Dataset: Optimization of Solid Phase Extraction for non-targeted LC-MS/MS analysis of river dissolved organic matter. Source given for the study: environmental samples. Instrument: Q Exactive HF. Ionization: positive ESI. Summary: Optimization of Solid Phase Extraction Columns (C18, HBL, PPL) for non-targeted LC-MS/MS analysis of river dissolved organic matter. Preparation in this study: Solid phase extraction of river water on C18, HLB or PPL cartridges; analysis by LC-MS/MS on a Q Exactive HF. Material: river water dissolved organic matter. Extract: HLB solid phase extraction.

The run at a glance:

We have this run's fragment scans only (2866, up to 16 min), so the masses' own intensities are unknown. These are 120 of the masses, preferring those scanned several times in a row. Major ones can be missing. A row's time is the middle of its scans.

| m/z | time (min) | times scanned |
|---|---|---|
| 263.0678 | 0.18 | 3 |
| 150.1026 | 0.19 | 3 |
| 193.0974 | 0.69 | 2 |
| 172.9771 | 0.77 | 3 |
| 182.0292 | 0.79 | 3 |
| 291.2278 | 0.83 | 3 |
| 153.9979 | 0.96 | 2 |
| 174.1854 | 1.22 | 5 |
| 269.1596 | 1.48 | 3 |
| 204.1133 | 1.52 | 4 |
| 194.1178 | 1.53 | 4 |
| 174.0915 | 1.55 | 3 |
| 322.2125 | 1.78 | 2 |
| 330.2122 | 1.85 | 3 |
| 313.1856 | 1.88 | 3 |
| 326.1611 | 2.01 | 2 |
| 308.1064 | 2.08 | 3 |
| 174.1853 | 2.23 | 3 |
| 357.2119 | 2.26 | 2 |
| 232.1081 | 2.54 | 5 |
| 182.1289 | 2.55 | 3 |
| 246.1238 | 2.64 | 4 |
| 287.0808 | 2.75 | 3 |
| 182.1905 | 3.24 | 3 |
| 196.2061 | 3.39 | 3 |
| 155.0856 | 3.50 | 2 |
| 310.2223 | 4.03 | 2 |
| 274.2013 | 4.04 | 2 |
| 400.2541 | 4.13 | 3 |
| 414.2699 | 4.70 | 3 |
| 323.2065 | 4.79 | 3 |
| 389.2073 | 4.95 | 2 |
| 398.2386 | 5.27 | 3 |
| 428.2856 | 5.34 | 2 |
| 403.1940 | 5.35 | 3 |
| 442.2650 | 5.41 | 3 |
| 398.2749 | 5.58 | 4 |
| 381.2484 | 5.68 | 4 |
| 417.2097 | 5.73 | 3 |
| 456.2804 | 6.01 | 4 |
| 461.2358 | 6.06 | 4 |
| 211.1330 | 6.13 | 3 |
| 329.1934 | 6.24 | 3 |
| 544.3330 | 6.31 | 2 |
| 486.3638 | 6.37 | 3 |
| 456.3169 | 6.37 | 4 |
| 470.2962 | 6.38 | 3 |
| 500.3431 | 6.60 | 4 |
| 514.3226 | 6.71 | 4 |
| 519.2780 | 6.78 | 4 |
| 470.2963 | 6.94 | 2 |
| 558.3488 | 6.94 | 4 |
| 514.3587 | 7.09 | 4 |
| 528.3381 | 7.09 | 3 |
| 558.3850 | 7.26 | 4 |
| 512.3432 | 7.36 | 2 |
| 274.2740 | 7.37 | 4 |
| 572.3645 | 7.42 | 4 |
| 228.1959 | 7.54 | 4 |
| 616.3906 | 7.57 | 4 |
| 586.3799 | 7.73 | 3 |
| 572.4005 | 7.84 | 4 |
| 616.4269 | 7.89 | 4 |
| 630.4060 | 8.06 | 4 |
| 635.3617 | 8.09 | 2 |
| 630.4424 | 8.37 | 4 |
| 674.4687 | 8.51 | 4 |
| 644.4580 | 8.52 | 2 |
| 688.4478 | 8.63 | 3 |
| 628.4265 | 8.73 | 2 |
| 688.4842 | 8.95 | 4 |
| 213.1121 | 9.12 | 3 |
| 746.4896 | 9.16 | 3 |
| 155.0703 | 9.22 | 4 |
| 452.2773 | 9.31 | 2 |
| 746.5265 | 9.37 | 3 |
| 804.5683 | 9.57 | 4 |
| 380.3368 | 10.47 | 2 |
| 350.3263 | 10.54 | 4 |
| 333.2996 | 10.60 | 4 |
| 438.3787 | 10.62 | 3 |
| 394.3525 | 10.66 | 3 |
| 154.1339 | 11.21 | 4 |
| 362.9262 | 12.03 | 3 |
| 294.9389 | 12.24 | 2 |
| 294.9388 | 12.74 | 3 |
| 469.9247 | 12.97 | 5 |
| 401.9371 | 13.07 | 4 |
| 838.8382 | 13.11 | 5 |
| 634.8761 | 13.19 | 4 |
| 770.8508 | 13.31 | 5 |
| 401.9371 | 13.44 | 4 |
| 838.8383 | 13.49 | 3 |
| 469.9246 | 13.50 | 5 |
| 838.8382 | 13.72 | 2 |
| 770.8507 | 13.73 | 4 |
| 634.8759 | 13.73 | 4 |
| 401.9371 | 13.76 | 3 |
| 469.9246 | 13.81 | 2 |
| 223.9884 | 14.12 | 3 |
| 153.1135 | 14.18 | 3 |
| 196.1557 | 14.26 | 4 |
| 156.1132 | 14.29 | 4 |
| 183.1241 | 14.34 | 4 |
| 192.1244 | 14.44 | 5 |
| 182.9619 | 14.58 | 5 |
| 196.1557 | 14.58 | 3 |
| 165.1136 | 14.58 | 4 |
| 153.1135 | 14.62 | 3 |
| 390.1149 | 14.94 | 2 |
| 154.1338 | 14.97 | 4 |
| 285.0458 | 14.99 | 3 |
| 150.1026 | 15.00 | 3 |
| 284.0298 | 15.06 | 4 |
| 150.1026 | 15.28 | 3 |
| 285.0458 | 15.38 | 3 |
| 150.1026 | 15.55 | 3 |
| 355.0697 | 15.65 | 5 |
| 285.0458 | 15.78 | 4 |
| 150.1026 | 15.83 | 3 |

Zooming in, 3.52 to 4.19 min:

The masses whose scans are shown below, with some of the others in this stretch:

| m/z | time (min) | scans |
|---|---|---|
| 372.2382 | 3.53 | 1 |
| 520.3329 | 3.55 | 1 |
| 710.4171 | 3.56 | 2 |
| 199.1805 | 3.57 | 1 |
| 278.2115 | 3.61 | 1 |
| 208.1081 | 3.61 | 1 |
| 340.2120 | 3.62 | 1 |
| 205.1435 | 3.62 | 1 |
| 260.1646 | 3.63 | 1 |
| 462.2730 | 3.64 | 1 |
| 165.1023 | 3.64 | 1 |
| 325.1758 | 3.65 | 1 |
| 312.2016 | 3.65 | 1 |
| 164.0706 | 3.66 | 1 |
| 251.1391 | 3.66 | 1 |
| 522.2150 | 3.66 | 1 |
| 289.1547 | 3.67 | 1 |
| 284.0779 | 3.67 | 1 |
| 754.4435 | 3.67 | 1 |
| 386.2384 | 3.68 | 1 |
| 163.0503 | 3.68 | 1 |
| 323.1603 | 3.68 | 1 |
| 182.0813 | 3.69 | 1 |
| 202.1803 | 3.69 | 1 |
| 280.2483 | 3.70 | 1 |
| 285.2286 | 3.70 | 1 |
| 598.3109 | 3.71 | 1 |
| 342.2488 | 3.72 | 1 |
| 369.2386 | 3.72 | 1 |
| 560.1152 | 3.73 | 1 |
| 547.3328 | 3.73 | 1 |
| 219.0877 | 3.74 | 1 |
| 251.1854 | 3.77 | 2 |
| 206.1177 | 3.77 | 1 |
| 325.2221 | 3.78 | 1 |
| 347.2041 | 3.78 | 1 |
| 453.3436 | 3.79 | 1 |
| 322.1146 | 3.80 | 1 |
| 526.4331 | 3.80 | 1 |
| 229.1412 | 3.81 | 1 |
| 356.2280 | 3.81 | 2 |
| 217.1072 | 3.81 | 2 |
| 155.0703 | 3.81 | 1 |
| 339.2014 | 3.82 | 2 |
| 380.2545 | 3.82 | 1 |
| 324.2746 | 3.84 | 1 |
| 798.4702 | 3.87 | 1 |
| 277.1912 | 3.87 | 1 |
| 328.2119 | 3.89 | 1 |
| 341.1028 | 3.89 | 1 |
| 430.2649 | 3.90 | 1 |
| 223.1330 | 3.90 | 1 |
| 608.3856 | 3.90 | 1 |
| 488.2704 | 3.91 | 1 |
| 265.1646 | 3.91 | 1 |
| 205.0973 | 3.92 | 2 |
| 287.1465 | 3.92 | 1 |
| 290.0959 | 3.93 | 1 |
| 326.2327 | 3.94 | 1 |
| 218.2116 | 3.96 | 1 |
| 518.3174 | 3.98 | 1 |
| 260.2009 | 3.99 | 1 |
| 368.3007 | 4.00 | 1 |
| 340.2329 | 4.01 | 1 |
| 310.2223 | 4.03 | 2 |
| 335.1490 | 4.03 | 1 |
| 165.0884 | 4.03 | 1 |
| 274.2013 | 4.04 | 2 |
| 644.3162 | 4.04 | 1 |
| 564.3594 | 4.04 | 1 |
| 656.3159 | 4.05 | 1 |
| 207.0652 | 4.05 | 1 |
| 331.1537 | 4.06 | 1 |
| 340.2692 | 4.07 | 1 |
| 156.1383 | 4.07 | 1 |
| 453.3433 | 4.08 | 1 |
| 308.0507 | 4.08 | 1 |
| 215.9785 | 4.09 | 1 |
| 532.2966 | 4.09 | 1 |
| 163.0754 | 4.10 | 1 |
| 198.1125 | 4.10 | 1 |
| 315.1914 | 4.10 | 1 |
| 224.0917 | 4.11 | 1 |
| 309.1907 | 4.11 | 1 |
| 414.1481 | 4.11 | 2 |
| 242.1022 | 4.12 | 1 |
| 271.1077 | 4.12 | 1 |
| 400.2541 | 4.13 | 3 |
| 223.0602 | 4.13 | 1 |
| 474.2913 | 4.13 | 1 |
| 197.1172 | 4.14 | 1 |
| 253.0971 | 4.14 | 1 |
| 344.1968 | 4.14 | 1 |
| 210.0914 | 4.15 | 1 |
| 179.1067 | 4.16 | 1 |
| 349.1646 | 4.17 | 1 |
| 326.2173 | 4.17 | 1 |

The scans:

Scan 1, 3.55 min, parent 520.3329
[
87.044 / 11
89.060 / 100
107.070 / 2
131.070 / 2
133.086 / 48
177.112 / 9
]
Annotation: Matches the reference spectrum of undecaethylene glycol. Formula C22H46O12, ion [M+NH4]+, structure OCCOCCOCCOCCOCCOCCOCCOCCOCCOCCOCCO.
Assigned peaks: 177.112: C8H17O4+ (piece *CCOCCOCCOCCO); 133.086: C6H13O3+ (piece *CCOCCOCCO); 131.070: C6H11O3+; 89.060: C4H9O2+ (piece *CCOCCO); 87.044: C4H7O2+

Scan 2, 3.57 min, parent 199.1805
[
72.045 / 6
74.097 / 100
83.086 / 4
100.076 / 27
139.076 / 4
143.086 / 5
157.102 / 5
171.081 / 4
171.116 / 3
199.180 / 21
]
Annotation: Ion C11H23N2O+, likely [M+H]+ of C11H22N2O; structure open.
Assigned peaks: 199.180: C11H23N2O+ precursor; 100.076: C5H10NO+; 74.097: C4H12N+; 72.045: C3H6NO+
Chance of each structure for C11H22N2O [M+H]+: 3-cyclohexyl-1,1-diethylurea, CCN(CC)C(=O)NC1CCCCC1: 0.20; other: 0.80

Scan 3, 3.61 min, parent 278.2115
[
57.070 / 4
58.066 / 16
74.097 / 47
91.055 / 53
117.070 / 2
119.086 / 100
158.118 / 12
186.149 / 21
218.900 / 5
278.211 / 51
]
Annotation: Ion formula C17H28NO2+; adduct and structure open.
Assigned peaks: 278.211: C17H28NO2+ precursor; 186.149: C10H20NO2+; 158.118: C8H16NO2+; 119.086: C9H11+; 91.055: C7H7+; 74.097: C4H12N+; 58.066: C3H8N+; 57.070: C4H9+
Chance of each structure for C17H28NO2 [M]+: C[N+](C)(CCCCCCCC(=O)O)Cc1ccccc1 (in silico): 0.17; other: 0.83

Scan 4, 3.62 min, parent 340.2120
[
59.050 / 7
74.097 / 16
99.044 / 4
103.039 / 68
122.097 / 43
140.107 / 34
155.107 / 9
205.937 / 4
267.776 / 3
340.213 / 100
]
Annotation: Ion formula C18H30NO5+; adduct and structure open.
Assigned peaks: 340.213: C18H30NO5+ precursor; 155.107: C9H15O2+; 140.107: C8H14NO+; 122.097: C8H12N+; 103.039: C4H7O3+; 99.044: C5H7O2+; 74.097: C4H12N+; 59.050: C3H7O+

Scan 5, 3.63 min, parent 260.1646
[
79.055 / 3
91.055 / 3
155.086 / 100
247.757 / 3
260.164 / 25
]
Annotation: Ion formula C16H22NO2+; adduct and structure open.
Assigned peaks: 260.164: C16H22NO2+ precursor; 155.086: C12H11+

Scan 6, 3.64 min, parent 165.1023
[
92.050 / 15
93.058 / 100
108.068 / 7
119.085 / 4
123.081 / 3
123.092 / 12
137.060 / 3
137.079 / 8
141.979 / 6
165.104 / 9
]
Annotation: Ion C9H13N2O+, likely [M+H]+ of C9H12N2O; structure open.
Assigned peaks: 165.104: C9H13N2O+ precursor; 123.092: C7H11N2+; 93.058: C6H7N+•; 92.050: C6H6N+
Chance of each structure for C9H12N2O [M+H]+: N-methyl-N'-phenylacetohydrazide, CC(=O)N(C)Nc1ccccc1: 0.47; other: 0.53

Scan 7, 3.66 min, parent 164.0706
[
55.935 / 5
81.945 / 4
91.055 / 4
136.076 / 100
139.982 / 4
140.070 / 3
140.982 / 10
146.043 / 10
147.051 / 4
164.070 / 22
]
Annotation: Ion formula C9H10NO2+; adduct and structure open.
Assigned peaks: 164.070: C9H10NO2+ precursor; 136.076: C8H10NO+

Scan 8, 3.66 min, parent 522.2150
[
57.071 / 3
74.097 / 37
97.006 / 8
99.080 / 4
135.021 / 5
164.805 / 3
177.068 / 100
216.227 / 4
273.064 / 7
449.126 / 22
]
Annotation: By mass alone: 74.097 C4H12N+. Ranked ion formulas (unconfirmed): C29H33ClN3O4+ 0.08.

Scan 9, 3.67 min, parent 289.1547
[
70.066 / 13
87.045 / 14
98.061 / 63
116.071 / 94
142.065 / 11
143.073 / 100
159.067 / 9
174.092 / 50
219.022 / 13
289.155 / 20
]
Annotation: Ion C16H21N2O3+, likely [M+H]+ of C16H20N2O3; structure open.
Assigned peaks: 289.155: C16H21N2O3+ precursor; 174.092: C11H12NO+; 143.073: C10H9N+•; 142.065: C10H8N+; 116.071: C5H10NO2+; 98.061: C5H8NO+; 87.045: C4H7O2+; 70.066: C4H8N+

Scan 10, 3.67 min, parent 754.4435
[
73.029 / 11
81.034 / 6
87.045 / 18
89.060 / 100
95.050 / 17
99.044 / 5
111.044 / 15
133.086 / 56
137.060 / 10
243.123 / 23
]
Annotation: Ion C32H68NO18+, likely [2M+NH4]+ of C16H32O9; structure open. Likely class: Carboxylic acids and derivatives. Another ion of the same compound would help confirm this.
Assigned peaks: 243.123: C12H19O5+; 137.060: C8H9O2+; 133.086: C6H13O3+; 111.044: C6H7O2+; 99.044: C5H7O2+; 95.050: C6H7O+; 89.060: C4H9O2+; 87.045: C4H7O2+; 81.034: C5H5O+; 73.029: C3H5O2+

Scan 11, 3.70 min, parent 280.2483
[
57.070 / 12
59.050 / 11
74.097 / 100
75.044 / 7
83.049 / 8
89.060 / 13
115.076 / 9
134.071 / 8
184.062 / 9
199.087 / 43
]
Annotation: By mass alone: 75.044 C3H7O2+.

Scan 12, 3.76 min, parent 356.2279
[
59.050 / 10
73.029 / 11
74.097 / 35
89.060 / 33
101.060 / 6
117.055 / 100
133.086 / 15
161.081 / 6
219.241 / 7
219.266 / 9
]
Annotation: Ion formula C15H34NO8+; adduct and structure open. Likely class: Carboxylic acids and derivatives.
Assigned peaks: 161.081: C7H13O4+; 133.086: C6H13O3+; 117.055: C5H9O3+; 101.060: C5H9O2+; 89.060: C4H9O2+; 73.029: C3H5O2+; 59.050: C3H7O+

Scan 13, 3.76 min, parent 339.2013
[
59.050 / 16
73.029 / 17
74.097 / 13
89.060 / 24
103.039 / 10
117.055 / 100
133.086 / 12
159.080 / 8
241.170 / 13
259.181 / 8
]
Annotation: Ion C15H31O8+, likely [M+H]+ of C15H30O8; structure open.
Assigned peaks: 159.080: C11H11O+; 133.086: C6H13O3+; 117.055: C5H9O3+; 103.039: C4H7O3+; 89.060: C4H9O2+; 73.029: C3H5O2+; 59.050: C3H7O+
Chance of each structure for C15H30O8 [M+H]+: CCOCCOCCOCCOCCOCCOCC(=O)OC: 0.21; other: 0.79

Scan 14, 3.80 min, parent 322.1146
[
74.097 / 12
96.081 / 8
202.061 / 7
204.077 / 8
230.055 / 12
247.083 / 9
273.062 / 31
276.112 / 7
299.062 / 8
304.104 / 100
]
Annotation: Tentative composition C13H16N5O5+.
Assigned peaks: 304.104: C13H14N5O4+; 273.062: C12H9N4O4+; 247.083: C11H11N4O3+; 230.055: C11H8N3O3+; 204.077: C10H10N3O2+; 202.061: C10H8N3O2+; 96.081: C6H10N+

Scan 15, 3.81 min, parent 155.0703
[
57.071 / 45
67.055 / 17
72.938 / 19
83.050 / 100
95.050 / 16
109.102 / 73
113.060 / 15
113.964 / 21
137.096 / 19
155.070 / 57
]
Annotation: Ion formula C8H11O3+; adduct and structure open. May be an in-source fragment.
Assigned peaks: 155.070: C8H11O3+ precursor; 113.060: C6H9O2+; 95.050: C6H7O+; 83.050: C5H7O+; 67.055: C5H7+; 57.071: C4H9+

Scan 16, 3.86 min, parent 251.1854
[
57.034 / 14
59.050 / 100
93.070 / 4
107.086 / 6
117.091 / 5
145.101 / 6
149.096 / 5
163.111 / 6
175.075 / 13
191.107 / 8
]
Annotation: Ion C12H27O5+, likely [M+H]+ of C12H26O5; structure open.
Assigned peaks: 163.111: C11H15O+; 149.096: C10H13O+; 117.091: C6H13O2+; 107.086: C8H11+; 93.070: C7H9+; 59.050: C3H7O+; 57.034: C3H5O+
Chance of each structure for C12H26O5 [M+H]+: Tetrapropylene glycol, CC(O)COC(C)COC(C)COC(C)CO: 0.48; CC(O)COCC(C)OC(C)COCC(C)O: 0.05; 1-[2-[2-(2-hydroxypropoxy)propoxy]propoxy]propan-2-ol, CC(O)COCC(C)OCC(C)OCC(C)O: 0.04; CC(O)COC(C)COCC(C)OCC(C)O: 0.04; other: 0.39

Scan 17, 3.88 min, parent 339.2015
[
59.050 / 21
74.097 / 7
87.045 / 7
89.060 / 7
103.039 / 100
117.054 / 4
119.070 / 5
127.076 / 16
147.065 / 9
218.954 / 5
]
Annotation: Ion C15H31O8+, likely [M+H]+ of C15H30O8; structure open.
Assigned peaks: 147.065: C6H11O4+; 127.076: C7H11O2+; 119.070: C5H11O3+; 103.039: C4H7O3+; 89.060: C4H9O2+; 87.045: C4H7O2+; 59.050: C3H7O+

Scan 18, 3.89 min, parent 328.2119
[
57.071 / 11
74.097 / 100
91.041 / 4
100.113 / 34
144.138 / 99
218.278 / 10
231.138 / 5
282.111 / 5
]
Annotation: Tentative composition C17H30NO5+.
Assigned peaks: 231.138: C15H19O2+; 144.138: C8H18NO+; 100.113: C6H14N+; 74.097: C4H12N+; 57.071: C4H9+

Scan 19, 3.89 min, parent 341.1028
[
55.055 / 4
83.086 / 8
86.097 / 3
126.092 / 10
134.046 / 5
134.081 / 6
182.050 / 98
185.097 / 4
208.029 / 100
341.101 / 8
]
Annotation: By mass alone: 83.086 C6H11+.

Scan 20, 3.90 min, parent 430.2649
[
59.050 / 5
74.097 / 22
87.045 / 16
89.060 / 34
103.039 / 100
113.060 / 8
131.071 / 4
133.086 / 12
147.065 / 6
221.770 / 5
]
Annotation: Ion formula C18H40NO10+; adduct and structure open.
Assigned peaks: 147.065: C6H11O4+; 133.086: C6H13O3+; 131.071: C6H11O3+; 113.060: C6H9O2+; 103.039: C4H7O3+; 89.060: C4H9O2+; 87.045: C4H7O2+; 59.050: C3H7O+

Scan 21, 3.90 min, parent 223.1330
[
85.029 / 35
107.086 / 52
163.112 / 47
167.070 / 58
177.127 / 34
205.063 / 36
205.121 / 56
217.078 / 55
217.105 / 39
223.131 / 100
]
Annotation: Mass differences fit CH2O2 to 177.127, C4H8 to 167.070, C2H4O2 to 163.112. By mass alone: 163.112 C11H15O+, 107.086 C8H11+, 85.029 C4H5O2+.

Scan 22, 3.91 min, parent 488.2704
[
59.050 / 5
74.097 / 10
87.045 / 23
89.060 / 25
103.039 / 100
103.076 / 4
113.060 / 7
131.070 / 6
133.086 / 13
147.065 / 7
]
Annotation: Ion C20H42NO12+, likely [M+NH4]+ of C20H38O12; structure open.
Assigned peaks: 147.065: C6H11O4+; 133.086: C6H13O3+; 131.070: C6H11O3+; 113.060: C6H9O2+; 103.076: C5H11O2+; 103.039: C4H7O3+; 89.060: C4H9O2+; 87.045: C4H7O2+; 59.050: C3H7O+
Chance of each structure for C20H38O12 [M+NH4]+: COC(=O)CCOCCOCCOCCOCCOCCOCCOCCOCC(=O)O: 0.25; CC(=O)OCCOCCOCCOCCOCCOCCOCCOCCOCC(=O)O: 0.17; O=CCOCCOCCOCCOCCOCCOCCOCCOCCOCC(=O)O (in silico): 0.03; other: 0.55

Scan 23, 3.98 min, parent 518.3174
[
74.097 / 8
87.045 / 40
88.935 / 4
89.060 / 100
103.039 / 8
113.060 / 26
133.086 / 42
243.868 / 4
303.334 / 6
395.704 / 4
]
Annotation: Ion C22H48NO12+, likely [M+NH4]+ of C22H44O12; structure open.
Assigned peaks: 133.086: C6H13O3+; 113.060: C6H9O2+; 103.039: C4H7O3+; 89.060: C4H9O2+; 87.045: C4H7O2+
Chance of each structure: COC(=O)CCOCCOCCOCCOCCOCCOCCOCCOCCOCCO as [M+NH4]+: 0.10; OCCOCCOCCOCCOCCOC=COCCOCCOCCOCCOCCO as [M+NH4]+ (in silico): 0.07; NOCCOCCOCCOCCOCCOCCOCCOCCOCCOCCOCCO as [M+H]+: 0.03; other: 0.80

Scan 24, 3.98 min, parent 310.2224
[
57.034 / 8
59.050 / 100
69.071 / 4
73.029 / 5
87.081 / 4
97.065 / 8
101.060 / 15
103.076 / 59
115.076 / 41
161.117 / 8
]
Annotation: Ion C14H32NO6+, likely [M+NH4]+ of C14H28O6; structure open. Likely class: Organooxygen compounds.
Assigned peaks: 161.117: C8H17O3+; 115.076: C6H11O2+; 103.076: C5H11O2+; 101.060: C5H9O2+; 97.065: C6H9O+; 87.081: C5H11O+; 73.029: C3H5O2+; 59.050: C3H7O+; 57.034: C3H5O+

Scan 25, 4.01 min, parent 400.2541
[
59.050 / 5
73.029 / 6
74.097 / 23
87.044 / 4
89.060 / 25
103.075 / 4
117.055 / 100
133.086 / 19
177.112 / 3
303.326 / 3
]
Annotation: Ion formula C17H38NO9+; adduct and structure open.
Assigned peaks: 133.086: C6H13O3+; 117.055: C5H9O3+; 103.075: C5H11O2+; 89.060: C4H9O2+; 87.044: C4H7O2+; 73.029: C3H5O2+; 59.050: C3H7O+

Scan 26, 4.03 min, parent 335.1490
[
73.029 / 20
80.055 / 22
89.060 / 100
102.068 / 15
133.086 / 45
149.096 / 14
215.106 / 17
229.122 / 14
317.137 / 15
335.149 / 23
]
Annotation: Ion C18H23O6+, likely [M+H]+ of C18H22O6; structure open.
Assigned peaks: 335.149: C18H23O6+ precursor; 229.122: C15H17O2+; 215.106: C14H15O2+; 149.096: C10H13O+; 133.086: C6H13O3+; 89.060: C4H9O2+; 73.029: C3H5O2+
Chance of each structure for C18H22O6 [M+H]+: CC(O)C1OC(=O)C=C2C3(C)CCCC4(C)C(=O)OC(C43)C3OC213 (in silico): 0.09; CCc1oc(=O)cc2c1CC1OC(=O)C3(C)C(O)C(C)OC2(C)C13: 0.08; Tetrodecamycin, C=C1OC(=O)C2=C1OC1C(O)C3(O)CCCCC3C(C)(C2=O)C1C: 0.03; CC(O)c1oc(=O)cc2c1CC1OC(=O)C3(C)CCC(O)C2(C)C13: 0.03; other: 0.77

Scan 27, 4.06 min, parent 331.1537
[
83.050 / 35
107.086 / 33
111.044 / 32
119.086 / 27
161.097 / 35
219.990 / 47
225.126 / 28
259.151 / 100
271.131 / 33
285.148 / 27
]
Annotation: Tentative composition C19H23O5+.
Assigned peaks: 285.148: C18H21O3+; 161.097: C11H13O+; 119.086: C9H11+; 111.044: C6H7O2+; 107.086: C8H11+; 83.050: C5H7O+

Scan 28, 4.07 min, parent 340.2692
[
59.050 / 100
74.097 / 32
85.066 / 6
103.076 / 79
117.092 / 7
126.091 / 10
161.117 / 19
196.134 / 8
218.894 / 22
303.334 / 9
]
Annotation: Ion formula C16H38NO6+; adduct and structure open. Likely class: Organooxygen compounds.
Assigned peaks: 161.117: C8H17O3+; 117.092: C6H13O2+; 103.076: C5H11O2+; 85.066: C5H9O+; 59.050: C3H7O+

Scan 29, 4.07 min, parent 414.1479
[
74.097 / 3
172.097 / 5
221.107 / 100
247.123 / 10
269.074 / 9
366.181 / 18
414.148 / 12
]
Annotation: Ion C21H24N3O4S+, likely [M+H]+ of C21H23N3O4S; structure open.
Assigned peaks: 414.148: C21H24N3O4S+ precursor; 366.181: C21H24N3O3+; 269.074: C15H13N2OS+; 247.123: C17H15N2+; 221.107: C15H13N2+; 172.097: C8H14NO3+
Chance of each structure for C21H23N3O4S [M+H]+: O=C(O)COCCN1CCN(C2=Nc3ccccc3S(=O)c3ccccc32)CC1 (in silico): 0.20; other: 0.80

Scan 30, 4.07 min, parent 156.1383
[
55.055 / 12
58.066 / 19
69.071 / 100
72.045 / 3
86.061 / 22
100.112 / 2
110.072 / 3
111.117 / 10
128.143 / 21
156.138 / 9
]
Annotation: Ion C9H18NO+, likely [M+H]+ of C9H17NO; structure open.
Assigned peaks: 156.138: C9H18NO+ precursor; 128.143: C8H18N+; 111.117: C8H15+; 86.061: C4H8NO+; 69.071: C5H9+; 58.066: C3H8N+; 55.055: C4H7+

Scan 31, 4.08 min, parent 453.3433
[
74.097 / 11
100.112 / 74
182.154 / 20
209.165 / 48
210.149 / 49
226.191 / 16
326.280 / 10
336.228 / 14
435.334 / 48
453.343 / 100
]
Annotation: Ion formula C24H45N4O4+; adduct and structure open. Likely class: Lactams.
Assigned peaks: 453.343: C24H45N4O4+ precursor; 435.334: C24H43N4O3+; 336.228: C18H30N3O3+; 326.280: C18H36N3O2+; 226.191: C12H24N3O+; 210.149: C12H20NO2+; 209.165: C12H21N2O+; 182.154: C11H20NO+; 100.112: C6H14N+; 74.097: C4H12N+

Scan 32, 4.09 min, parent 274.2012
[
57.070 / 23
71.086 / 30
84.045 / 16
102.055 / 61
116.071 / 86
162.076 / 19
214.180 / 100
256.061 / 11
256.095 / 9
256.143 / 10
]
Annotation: Ion C14H28NO4+, likely [M+H]+ of C14H27NO4; structure open. Likely class: Carboxylic acids and derivatives.
Assigned peaks: 214.180: C12H24NO2+; 162.076: C6H12NO4+; 116.071: C5H10NO2+; 102.055: C4H8NO2+; 84.045: C4H6NO+; 71.086: C5H11+; 57.070: C4H9+
Chance of each structure for C14H27NO4 [M+H]+: 3-[2-carboxyethyl(octyl)amino]propanoic acid, CCCCCCCCN(CCC(=O)O)CCC(=O)O: 0.36; 3-[2-carboxyethyl(2-ethylhexyl)amino]propanoic acid, CCCCC(CC)CN(CCC(=O)O)CCC(=O)O: 0.18; other: 0.46

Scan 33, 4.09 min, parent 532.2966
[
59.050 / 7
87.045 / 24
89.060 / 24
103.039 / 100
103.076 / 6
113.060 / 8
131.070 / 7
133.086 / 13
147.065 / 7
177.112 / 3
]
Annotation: Ion C22H46NO13+, likely [M+NH4]+ of C22H42O13; structure open. Likely class: Carboxylic acids and derivatives.
Assigned peaks: 147.065: C6H11O4+; 133.086: C6H13O3+; 131.070: C6H11O3+; 113.060: C6H9O2+; 103.076: C5H11O2+; 103.039: C4H7O3+; 89.060: C4H9O2+; 87.045: C4H7O2+; 59.050: C3H7O+
Chance of each structure for C22H42O13 [M+NH4]+: COC(=O)CCOCCOCCOCCOCCOCCOCCOCCOCCOCC(=O)O: 0.26; O=CCOCCOCCOCCOCCOCCOCCOCCOCCOCCOCC(=O)O: 0.14; CC(=O)OCCOCCOCCOCCOCCOCCOCCOCCOCCOCC(=O)O: 0.09; other: 0.51

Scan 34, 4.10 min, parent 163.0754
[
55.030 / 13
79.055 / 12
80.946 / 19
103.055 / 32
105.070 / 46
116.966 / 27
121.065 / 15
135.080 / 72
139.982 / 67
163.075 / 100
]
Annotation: Ion formula C10H11O2+; adduct and structure open.
Assigned peaks: 163.075: C10H11O2+ precursor; 135.080: C9H11O+; 121.065: C8H9O+; 105.070: C8H9+; 103.055: C8H7+; 79.055: C6H7+

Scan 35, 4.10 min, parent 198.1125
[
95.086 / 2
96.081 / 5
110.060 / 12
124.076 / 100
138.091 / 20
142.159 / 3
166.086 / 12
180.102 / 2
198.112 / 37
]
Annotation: Ion C10H16NO3+, likely [M+H]+ of C10H15NO3; structure open.
Assigned peaks: 198.112: C10H16NO3+ precursor; 166.086: C9H12NO2+; 138.091: C8H12NO+; 124.076: C7H10NO+; 110.060: C6H8NO+; 96.081: C6H10N+

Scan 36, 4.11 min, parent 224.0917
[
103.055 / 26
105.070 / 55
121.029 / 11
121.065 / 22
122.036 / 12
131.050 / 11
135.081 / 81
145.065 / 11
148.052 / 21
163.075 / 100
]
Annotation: Ion formula C11H14NO4+; adduct and structure open.
Assigned peaks: 163.075: C10H11O2+; 148.052: C9H8O2+•; 145.065: C10H9O+; 135.081: C9H11O+; 131.050: C9H7O+; 122.036: C7H6O2+•; 121.065: C8H9O+; 121.029: C7H5O2+; 105.070: C8H9+; 103.055: C8H7+

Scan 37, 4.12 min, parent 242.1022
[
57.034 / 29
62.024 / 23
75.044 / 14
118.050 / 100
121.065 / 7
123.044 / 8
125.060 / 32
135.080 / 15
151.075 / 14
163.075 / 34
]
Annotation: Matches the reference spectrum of methocarbamol. Formula C11H15NO5, ion [M+H]+, structure COc1ccccc1OCC(O)COC(N)=O.
Assigned peaks: 163.075: C10H11O2+; 151.075: C9H11O2+; 135.080: C9H11O+; 125.060: C7H9O2+ (piece *Oc1ccccc1OC); 123.044: C7H7O2+ (piece *Oc1ccccc1OC); 121.065: C8H9O+; 118.050: C4H8NO3+ (piece *CC(O)COC(N)=O); 75.044: C3H7O2+; 62.024: CH4NO2+; 57.034: C3H5O+

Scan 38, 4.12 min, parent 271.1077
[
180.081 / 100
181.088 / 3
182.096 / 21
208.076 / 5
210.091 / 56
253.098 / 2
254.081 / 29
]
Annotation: 10,11-Dihydro-10,11-dihydroxycarbamazepine, C15H14N2O3, [M+H]+, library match (level 2). SMILES NC(=O)N1c2ccccc2C(O)C(O)c2ccccc21.
Assigned peaks: 254.081: C15H12NO3+; 253.098: C15H13N2O2+; 210.091: C14H12NO+; 208.076: C14H10NO+; 182.096: C13H12N+; 180.081: C13H10N+

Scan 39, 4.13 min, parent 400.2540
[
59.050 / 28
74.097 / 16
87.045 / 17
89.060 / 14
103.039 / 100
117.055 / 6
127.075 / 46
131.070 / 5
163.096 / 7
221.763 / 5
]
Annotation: Ion C17H38NO9+, likely [M+NH4]+ of C17H34O9; structure open.
Assigned peaks: 163.096: C7H15O4+; 131.070: C6H11O3+; 127.075: C7H11O2+; 117.055: C5H9O3+; 103.039: C4H7O3+; 89.060: C4H9O2+; 87.045: C4H7O2+; 59.050: C3H7O+

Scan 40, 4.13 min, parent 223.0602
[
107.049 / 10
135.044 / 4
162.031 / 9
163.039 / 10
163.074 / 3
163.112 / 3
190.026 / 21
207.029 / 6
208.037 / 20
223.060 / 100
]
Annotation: Ion C11H11O5+, likely [M+H]+ of C11H10O5; structure open.
Assigned peaks: 223.060: C11H11O5+ precursor; 208.037: C10H8O5+•; 207.029: C10H7O5+; 190.026: C10H6O4+•; 163.039: C9H7O3+; 162.031: C9H6O3+•; 135.044: C8H7O2+; 107.049: C7H7O+
Chance of each structure for C11H10O5 [M+H]+: Fraxidin, COc1cc2ccc(=O)oc2c(O)c1OC: 0.06; Isofraxidin, COc1cc2ccc(=O)oc2c(OC)c1O: 0.05; 6-hydroxy-7,8-dimethoxycoumarin, COc1c(O)cc2ccc(=O)oc2c1OC: 0.03; other: 0.86

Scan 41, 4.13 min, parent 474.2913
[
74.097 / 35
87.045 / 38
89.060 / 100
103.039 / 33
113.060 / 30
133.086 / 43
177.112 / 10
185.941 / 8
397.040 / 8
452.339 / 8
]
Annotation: Ion formula C20H44NO11+; adduct and structure open.
Assigned peaks: 177.112: C8H17O4+; 133.086: C6H13O3+; 113.060: C6H9O2+; 103.039: C4H7O3+; 89.060: C4H9O2+; 87.045: C4H7O2+

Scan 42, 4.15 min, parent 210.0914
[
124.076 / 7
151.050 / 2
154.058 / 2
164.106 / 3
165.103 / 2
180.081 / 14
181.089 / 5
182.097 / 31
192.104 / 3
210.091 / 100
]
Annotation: Ion formula C14H12NO+; adduct and structure open. May be an in-source fragment.
Assigned peaks: 210.091: C14H12NO+ precursor; 182.097: C13H12N+; 181.089: C13H11N+•; 180.081: C13H10N+

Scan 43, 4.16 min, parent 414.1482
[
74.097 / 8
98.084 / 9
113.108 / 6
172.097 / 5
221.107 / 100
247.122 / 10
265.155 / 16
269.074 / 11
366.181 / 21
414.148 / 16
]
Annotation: Ion C21H24N3O4S+, likely [M+H]+ of C21H23N3O4S; structure open. Likely class: Benzothiazepines.
Assigned peaks: 414.148: C21H24N3O4S+ precursor; 366.181: C21H24N3O3+; 269.074: C15H13N2OS+; 247.122: C17H15N2+; 221.107: C15H13N2+; 172.097: C8H14NO3+; 113.108: C6H13N2+; 74.097: C4H12N+
Chance of each structure for C21H23N3O4S [M+H]+: O=C(O)COCCN1CCN(C2=Nc3ccccc3S(=O)c3ccccc32)CC1 (in silico): 0.15; other: 0.85

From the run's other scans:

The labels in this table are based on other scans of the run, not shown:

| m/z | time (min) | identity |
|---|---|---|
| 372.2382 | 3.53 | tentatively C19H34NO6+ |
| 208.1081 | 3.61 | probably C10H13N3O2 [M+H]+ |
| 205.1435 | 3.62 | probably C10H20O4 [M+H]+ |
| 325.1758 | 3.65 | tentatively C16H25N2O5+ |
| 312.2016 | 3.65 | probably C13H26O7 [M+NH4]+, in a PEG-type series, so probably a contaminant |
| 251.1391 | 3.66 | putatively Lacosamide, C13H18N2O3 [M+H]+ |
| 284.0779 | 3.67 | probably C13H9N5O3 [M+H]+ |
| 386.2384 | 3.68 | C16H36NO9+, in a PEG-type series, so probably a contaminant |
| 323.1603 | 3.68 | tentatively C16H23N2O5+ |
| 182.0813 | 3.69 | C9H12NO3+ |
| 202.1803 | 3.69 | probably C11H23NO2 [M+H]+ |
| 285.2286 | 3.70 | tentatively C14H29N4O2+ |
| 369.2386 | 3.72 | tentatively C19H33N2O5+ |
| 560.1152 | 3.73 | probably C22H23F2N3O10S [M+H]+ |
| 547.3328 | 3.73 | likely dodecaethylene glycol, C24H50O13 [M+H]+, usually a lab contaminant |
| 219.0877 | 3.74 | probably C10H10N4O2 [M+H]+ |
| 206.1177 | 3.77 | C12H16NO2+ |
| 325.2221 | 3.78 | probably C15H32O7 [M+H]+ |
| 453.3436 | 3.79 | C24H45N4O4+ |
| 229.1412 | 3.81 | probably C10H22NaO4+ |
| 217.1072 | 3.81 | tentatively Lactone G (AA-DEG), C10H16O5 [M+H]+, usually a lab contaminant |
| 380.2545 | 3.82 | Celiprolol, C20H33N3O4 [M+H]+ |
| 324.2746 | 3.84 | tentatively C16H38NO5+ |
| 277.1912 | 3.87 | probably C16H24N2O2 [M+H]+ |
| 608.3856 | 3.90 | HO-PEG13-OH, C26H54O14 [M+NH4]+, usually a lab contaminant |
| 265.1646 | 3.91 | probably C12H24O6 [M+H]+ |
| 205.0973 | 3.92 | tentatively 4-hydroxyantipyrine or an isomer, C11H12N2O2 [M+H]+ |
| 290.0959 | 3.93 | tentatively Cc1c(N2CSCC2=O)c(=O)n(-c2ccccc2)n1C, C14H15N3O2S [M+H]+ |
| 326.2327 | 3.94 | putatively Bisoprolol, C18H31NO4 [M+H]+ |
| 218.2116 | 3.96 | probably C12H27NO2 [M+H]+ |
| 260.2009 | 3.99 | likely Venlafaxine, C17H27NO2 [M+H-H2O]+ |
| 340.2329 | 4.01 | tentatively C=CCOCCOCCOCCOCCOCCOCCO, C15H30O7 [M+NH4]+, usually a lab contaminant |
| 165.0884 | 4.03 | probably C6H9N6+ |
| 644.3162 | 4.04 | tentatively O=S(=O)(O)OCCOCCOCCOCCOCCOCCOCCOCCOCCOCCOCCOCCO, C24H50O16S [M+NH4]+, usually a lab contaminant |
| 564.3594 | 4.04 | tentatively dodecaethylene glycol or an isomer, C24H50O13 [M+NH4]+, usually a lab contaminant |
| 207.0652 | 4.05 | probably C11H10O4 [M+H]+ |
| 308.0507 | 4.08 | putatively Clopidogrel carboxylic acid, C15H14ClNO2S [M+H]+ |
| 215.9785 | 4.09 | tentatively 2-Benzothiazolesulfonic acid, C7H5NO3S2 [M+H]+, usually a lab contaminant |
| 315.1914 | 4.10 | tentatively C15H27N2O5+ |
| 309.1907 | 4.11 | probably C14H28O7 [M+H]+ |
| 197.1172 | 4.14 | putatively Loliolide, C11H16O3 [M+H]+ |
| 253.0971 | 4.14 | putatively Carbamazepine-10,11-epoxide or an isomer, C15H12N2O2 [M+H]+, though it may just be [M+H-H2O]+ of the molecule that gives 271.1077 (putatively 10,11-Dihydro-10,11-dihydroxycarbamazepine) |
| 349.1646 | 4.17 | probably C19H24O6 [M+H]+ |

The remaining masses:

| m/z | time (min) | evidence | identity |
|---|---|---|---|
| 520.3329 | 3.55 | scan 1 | putatively undecaethylene glycol, C22H46O12 [M+NH4]+, usually a lab contaminant |
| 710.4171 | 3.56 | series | probably a PEG-type polymer or detergent, in a series with steps of C2H4O |
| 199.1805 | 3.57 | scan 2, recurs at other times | probably C11H22N2O [M+H]+ (perhaps background, or a peak's tail) |
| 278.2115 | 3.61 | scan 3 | C17H28NO2+ |
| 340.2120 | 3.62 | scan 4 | C18H30NO5+ |
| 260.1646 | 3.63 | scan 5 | C16H22NO2+ |
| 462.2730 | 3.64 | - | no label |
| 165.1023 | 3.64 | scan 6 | probably C9H12N2O [M+H]+ |
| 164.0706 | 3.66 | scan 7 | C9H10NO2+ |
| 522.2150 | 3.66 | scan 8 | no label |
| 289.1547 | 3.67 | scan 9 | probably C16H20N2O3 [M+H]+ |
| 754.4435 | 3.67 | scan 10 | probably C16H32O9 [2M+NH4]+, in a PEG-type series, so probably a contaminant |
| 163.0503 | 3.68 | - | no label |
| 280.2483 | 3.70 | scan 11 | no label |
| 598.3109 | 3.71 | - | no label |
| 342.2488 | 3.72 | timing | probably [M+NH4]+ of the molecule that gives 325.2221 (C15H32O7) |
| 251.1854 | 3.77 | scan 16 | probably C12H26O5 [M+H]+ |
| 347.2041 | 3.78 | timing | probably [M+Na]+ of the molecule that gives 325.2221 (C15H32O7) |
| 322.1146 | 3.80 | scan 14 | tentatively C13H16N5O5+ |
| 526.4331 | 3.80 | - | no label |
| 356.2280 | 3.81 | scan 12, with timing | probably [M+NH4]+ of the molecule that gives 339.2014 (C15H30O8) |
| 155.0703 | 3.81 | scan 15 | C8H11O3+ |
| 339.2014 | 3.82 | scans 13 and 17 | probably C15H30O8 [M+H]+ |
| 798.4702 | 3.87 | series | probably a PEG-type polymer or detergent, in a series with steps of C2H4O |
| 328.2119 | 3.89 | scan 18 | tentatively C17H30NO5+ |
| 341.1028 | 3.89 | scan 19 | no label |
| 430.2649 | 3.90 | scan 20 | C18H40NO10+, in a PEG-type series, so probably a contaminant |
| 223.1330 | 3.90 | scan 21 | no label |
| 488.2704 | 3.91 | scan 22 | probably C20H38O12 [M+NH4]+ |
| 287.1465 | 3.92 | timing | probably [M+Na]+ of the molecule that gives 265.1646 (C12H24O6) |
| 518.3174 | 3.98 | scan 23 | probably C22H44O12 [M+NH4]+, in a PEG-type series, so probably a contaminant |
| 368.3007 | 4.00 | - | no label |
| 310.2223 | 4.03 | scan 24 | probably C14H28O6 [M+NH4]+ |
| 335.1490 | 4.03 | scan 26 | probably C18H22O6 [M+H]+ |
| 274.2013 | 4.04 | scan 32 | probably C14H27NO4 [M+H]+ |
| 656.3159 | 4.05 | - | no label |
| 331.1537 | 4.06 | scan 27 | tentatively C19H23O5+ |
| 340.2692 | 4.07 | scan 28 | C16H38NO6+ |
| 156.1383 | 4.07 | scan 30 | probably C9H17NO [M+H]+ |
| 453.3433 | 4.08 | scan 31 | C24H45N4O4+ |
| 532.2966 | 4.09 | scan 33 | probably C22H42O13 [M+NH4]+ |
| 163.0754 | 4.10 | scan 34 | C10H11O2+ |
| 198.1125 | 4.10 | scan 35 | probably C10H15NO3 [M+H]+ |
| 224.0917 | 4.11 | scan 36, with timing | probably [M+H-H2O]+ of the molecule that gives 242.1022 (putatively methocarbamol) |
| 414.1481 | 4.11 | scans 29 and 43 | probably C21H23N3O4S [M+H]+ |
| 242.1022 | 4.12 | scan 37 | putatively methocarbamol, C11H15NO5 [M+H]+ |
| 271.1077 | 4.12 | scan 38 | putatively 10,11-Dihydro-10,11-dihydroxycarbamazepine, C15H14N2O3 [M+H]+ |
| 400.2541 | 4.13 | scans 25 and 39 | probably C17H34O9 [M+NH4]+, in a PEG-type series, so probably a contaminant |
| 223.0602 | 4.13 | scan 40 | probably C11H10O5 [M+H]+ |
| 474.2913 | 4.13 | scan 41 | C20H44NO11+, in a PEG-type series, so probably a contaminant |
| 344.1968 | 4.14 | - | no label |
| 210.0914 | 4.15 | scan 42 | C14H12NO+ |
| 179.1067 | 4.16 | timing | probably [M+H-H2O]+ of the molecule that gives 197.1172 (putatively Loliolide) |
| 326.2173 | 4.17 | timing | probably [M+NH4]+ of the molecule that gives 309.1907 (C14H28O7) |

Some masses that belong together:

- At 3.78 min, 3 masses probably come from one molecule, C15H32O7: 325.2221 [M+H]+, 347.2041 [M+Na]+ and 342.2488 [M+NH4]+.
- At 3.82 min, 2 masses probably come from one molecule, C15H30O8: 339.2014 [M+H]+ and 356.2280 [M+NH4]+.
- At 3.91 min, 2 masses probably come from one molecule, C12H24O6: 265.1646 [M+H]+ and 287.1465 [M+Na]+.
- At 4.11 min, 2 masses probably come from one molecule, C14H28O7: 309.1907 [M+H]+ and 326.2173 [M+NH4]+.
- At 4.12 min, 2 masses probably come from one molecule, putatively methocarbamol (C11H15NO5): 242.1022 [M+H]+ and 224.0917 [M+H-H2O]+.
- At 4.14 min, 2 masses probably come from one molecule, putatively Loliolide (C11H16O3): 197.1172 [M+H]+ and 179.1067 [M+H-H2O]+.